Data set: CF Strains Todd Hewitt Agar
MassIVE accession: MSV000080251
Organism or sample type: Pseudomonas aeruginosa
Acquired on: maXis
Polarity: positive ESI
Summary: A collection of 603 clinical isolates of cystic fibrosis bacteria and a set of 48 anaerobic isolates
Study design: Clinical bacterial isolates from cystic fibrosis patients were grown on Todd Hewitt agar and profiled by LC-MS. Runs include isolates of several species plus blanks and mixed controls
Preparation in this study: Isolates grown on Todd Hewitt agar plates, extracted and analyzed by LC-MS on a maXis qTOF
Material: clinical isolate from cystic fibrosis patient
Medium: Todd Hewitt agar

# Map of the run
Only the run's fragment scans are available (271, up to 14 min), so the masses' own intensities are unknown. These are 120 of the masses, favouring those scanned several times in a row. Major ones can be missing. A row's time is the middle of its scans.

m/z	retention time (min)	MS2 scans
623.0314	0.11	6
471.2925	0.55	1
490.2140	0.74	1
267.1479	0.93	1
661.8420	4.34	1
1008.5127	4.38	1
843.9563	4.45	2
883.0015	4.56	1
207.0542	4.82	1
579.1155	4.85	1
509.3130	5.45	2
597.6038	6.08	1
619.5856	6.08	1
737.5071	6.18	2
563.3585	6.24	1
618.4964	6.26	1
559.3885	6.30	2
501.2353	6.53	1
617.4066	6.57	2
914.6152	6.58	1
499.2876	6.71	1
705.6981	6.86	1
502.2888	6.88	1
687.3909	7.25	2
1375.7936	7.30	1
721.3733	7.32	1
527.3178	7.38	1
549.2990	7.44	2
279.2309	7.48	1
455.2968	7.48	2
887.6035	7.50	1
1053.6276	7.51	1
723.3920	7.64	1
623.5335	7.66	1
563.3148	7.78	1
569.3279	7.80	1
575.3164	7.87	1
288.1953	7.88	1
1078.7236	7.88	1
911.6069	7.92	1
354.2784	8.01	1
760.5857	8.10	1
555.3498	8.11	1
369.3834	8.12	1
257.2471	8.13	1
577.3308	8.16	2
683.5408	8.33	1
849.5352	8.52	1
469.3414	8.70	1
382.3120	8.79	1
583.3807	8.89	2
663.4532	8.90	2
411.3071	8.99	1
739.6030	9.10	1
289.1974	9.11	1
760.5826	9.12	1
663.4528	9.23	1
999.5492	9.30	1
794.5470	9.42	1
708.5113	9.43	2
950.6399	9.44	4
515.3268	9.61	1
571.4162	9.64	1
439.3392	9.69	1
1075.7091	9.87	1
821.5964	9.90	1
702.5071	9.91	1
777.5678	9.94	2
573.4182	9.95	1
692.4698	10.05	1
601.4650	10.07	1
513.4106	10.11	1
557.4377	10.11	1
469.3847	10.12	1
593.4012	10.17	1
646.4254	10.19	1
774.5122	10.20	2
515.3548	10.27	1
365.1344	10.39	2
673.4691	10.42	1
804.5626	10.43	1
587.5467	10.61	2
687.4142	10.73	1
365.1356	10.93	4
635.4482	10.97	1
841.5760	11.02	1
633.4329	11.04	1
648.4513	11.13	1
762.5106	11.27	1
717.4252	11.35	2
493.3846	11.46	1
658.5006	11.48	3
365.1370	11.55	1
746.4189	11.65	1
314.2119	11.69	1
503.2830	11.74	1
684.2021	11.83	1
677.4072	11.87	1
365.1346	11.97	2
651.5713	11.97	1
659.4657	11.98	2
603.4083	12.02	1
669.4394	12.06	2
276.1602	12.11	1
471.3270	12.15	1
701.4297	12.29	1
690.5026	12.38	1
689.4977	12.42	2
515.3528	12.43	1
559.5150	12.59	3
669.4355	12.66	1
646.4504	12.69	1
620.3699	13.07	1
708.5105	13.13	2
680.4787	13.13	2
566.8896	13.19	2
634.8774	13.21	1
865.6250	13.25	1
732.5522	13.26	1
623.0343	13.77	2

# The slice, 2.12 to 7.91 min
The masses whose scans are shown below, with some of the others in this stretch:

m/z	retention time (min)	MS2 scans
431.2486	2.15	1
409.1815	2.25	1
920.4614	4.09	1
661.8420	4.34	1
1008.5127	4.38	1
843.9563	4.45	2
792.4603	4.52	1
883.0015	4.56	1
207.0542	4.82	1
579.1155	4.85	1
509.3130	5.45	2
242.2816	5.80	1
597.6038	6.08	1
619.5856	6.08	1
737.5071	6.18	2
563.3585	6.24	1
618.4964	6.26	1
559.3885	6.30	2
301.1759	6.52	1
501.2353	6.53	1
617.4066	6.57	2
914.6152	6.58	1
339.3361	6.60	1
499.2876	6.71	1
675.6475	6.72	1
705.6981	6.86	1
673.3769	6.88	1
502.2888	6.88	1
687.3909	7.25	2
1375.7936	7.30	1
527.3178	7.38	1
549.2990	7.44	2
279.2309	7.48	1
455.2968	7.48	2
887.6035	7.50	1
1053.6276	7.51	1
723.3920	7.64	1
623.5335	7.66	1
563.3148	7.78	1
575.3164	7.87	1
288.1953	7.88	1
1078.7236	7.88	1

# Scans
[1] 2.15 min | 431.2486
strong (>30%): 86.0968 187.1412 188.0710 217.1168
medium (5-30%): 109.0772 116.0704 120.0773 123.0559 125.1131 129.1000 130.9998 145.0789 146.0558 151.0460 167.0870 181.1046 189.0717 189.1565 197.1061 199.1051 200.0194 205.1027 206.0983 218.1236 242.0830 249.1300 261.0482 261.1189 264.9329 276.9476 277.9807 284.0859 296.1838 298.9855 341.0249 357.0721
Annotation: Fragments with one fitting formula: 116.0704 C5H10NO2+, 86.0968 C5H12N+. Commonly read as 86.0968 (leucine or isoleucine immonium), though other structures fit. Formula: undetermined. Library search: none.

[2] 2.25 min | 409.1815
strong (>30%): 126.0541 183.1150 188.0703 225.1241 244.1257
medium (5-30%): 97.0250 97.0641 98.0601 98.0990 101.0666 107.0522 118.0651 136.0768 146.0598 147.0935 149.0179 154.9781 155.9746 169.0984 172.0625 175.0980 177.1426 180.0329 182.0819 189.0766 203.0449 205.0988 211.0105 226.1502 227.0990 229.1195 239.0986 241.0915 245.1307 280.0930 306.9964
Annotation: Ion formula probably C19H30NaO8+. This spectrum alone may not be enough to confirm it. Much of the strong signal is not assigned to this ion.

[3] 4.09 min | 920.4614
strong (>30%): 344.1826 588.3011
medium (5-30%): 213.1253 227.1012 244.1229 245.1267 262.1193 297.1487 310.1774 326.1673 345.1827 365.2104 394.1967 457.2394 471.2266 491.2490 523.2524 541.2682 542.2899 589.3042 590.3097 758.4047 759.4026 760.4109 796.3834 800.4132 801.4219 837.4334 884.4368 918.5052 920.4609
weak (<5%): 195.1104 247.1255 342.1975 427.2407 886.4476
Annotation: Mass differences fit 2 H2O to 884.4368, C6H10O5 to 758.4047. Formula: undetermined. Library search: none.

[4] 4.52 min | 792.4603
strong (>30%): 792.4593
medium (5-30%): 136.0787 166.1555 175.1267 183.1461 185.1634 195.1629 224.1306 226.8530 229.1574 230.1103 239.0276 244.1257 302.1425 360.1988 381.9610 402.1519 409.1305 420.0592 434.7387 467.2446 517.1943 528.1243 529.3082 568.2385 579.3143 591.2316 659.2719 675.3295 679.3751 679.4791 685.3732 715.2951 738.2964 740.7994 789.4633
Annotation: C40H63N7NaO8+; most likely C40H63N7O8 as [M+Na]+. No structure assigned. Another ion of the same compound would help confirm this.
Peaks:
- 166.1555 C9H21NNa+
- 183.1461 C8H20N2NaO+
- 185.1634 C10H21N2O+
- 517.1943 C27H30N2NaO7+
- 675.3295 C35H48N4NaO8+
- 792.4593 C40H63N7NaO8+ precursor

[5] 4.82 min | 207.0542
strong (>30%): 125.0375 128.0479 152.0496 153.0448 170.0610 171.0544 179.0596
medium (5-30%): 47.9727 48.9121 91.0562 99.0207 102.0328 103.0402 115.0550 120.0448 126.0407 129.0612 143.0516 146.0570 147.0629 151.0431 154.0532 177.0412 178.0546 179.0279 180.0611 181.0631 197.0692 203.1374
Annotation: Ion formula probably C13H7N2O+.

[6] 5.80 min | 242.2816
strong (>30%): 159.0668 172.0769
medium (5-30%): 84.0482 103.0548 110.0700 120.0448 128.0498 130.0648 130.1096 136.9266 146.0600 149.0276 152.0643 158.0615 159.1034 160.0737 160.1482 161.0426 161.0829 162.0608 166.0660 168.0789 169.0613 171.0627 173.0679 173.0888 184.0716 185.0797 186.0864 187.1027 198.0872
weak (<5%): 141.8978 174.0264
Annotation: Formula: undetermined. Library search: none.

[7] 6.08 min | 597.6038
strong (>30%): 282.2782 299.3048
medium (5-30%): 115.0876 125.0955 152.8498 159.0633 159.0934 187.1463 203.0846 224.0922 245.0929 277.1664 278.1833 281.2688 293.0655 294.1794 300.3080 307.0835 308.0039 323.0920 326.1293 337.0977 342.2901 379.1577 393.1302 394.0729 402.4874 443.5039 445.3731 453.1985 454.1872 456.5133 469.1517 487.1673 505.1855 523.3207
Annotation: Ion formula probably C36H77N4O2+. Another ion of the same compound would help confirm this.

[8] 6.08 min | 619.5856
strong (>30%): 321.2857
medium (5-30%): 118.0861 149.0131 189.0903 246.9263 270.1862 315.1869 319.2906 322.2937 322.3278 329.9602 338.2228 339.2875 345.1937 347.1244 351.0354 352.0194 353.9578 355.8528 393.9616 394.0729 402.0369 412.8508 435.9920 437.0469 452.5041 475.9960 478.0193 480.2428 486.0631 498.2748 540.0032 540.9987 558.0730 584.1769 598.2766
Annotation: Ion formula probably C36H76N4NaO2+. Another ion of the same compound would help confirm this. Much of the strong signal is not assigned to this ion.

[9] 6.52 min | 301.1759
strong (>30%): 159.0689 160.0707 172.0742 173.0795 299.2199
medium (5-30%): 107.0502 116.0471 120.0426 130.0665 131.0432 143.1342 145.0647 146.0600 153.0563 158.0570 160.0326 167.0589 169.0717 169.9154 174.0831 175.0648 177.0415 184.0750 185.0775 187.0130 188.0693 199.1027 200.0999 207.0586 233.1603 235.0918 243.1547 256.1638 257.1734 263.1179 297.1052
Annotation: Ion formula probably C17H26NaO3+. Another ion of the same compound would help confirm this. Much of the strong signal is not assigned to this ion.

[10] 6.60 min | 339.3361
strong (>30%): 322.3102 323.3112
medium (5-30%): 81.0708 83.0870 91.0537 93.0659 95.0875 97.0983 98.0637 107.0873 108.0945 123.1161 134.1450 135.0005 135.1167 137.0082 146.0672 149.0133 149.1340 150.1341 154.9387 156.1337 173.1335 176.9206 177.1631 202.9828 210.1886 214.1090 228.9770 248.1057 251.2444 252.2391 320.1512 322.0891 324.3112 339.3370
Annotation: C21H43N2O+; most likely C21H42N2O as [M+H]+. No structure assigned. Much of the strong signal is not assigned to this ion.

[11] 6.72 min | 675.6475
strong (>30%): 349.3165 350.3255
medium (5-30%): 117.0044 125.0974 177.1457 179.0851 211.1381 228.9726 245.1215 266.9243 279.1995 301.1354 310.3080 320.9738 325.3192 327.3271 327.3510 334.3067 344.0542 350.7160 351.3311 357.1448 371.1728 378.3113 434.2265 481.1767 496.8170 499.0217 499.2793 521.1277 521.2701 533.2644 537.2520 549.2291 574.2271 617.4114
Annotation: C40H84N4NaO2+; most likely C20H42N2O as [2M+Na]+. No structure assigned. Another ion of the same compound would help confirm this.
Peaks:
- 325.3192 C20H41N2O+
- 327.3271 C21H43O2+
- 349.3165 C20H42N2NaO+
- 351.3311 C20H44N2NaO+

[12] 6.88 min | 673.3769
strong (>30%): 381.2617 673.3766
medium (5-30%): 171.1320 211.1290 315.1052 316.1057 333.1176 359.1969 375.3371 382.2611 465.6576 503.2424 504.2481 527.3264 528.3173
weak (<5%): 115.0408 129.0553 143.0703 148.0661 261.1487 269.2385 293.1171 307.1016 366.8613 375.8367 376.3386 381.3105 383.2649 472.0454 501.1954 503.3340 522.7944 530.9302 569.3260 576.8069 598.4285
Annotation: Composition C32H58NaO13+; not identified further.
Peaks:
- 129.0553 C6H9O3+
- 143.0703 C7H11O3+
- 211.1290 C10H20NaO3+
- 261.1487 C16H21O3+
- 293.1171 C19H17O3+
- 333.1176 C14H21O9+
- 381.3105 C25H42NaO+
- 501.1954 C21H34NaO12+
- 503.2424 C22H40NaO11+
- 673.3766 C32H58NaO13+ precursor

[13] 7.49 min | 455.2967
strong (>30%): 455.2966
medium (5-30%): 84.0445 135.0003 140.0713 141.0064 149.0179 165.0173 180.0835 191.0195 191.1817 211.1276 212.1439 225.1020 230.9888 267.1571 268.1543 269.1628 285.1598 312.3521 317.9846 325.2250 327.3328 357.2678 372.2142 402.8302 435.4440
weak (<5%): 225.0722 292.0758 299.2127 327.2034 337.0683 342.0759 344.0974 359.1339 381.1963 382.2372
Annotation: Ion formula probably C23H44NaO7+. A better scan would help confirm this.

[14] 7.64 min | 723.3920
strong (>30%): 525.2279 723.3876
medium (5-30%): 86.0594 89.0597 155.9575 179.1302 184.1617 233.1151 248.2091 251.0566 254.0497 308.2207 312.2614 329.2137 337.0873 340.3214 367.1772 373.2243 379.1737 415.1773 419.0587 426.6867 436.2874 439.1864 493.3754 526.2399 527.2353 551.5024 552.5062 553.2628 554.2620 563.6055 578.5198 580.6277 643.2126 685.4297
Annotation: Fragments with one fitting formula: 89.0597 C4H9O2+, 86.0594 C4H8NO+. Formula: undetermined. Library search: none.

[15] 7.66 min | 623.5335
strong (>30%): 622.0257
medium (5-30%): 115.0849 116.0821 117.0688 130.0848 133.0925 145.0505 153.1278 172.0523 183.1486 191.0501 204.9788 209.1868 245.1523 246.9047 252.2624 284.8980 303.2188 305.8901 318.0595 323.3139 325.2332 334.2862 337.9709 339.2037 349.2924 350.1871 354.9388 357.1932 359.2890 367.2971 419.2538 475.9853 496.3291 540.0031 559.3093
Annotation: Fragments with one fitting formula: 153.1278 C10H17O+, 115.0849 C5H11N2O+. Formula: undetermined. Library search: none.

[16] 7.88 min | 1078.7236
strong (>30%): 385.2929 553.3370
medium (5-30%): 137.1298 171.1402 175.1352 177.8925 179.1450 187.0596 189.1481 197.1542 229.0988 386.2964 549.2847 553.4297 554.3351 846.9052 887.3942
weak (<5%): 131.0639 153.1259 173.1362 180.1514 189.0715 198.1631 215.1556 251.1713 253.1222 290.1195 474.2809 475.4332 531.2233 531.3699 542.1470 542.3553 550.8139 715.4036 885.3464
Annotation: Ion formula probably C56H104NO18+. Another ion of the same compound would help confirm this. Much of the strong signal is not assigned to this ion.

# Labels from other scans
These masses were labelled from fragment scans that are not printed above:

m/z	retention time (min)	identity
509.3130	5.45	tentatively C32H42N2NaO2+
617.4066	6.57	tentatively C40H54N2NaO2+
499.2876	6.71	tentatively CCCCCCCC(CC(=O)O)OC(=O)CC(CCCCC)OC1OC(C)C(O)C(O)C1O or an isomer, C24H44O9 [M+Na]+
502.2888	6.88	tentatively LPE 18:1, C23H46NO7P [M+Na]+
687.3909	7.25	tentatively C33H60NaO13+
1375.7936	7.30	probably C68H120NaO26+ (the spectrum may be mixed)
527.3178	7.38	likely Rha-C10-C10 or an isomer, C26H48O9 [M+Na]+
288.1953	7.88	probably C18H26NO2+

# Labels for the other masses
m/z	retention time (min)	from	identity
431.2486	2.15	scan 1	unlabelled
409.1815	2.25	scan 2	tentatively C19H30NaO8+ (the spectrum may be mixed)
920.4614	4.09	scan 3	unlabelled
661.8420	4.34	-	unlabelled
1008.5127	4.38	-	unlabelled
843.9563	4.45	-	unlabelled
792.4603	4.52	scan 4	probably C40H63N7O8 [M+Na]+
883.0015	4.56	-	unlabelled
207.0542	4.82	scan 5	tentatively C13H7N2O+
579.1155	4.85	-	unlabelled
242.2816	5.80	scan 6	unlabelled
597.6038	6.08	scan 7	tentatively C36H77N4O2+
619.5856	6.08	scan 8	tentatively C36H76N4NaO2+ (the spectrum may be mixed)
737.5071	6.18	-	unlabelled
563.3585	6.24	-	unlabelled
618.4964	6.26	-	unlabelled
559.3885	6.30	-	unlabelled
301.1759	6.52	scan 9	tentatively C17H26NaO3+ (the spectrum may be mixed)
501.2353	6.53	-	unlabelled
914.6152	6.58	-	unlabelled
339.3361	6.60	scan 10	probably C21H42N2O [M+H]+ (the spectrum may be mixed)
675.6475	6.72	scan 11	probably C20H42N2O [2M+Na]+
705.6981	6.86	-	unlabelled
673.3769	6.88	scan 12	C32H58NaO13+
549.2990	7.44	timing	probably [M+2Na-H]+ of the molecule that gives 527.3178 (likely Rha-C10-C10 or an isomer)
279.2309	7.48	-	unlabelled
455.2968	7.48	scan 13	tentatively C23H44NaO7+
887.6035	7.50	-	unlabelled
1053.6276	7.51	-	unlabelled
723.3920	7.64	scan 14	unlabelled
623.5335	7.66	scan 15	unlabelled
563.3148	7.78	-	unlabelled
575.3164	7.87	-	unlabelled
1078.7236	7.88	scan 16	tentatively C56H104NO18+ (the spectrum may be mixed)

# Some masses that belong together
- At 7.38 min, 2 masses probably come from one molecule, likely Rha-C10-C10 or an isomer (C26H48O9): 527.3178 [M+Na]+ and 549.2990 [M+2Na-H]+.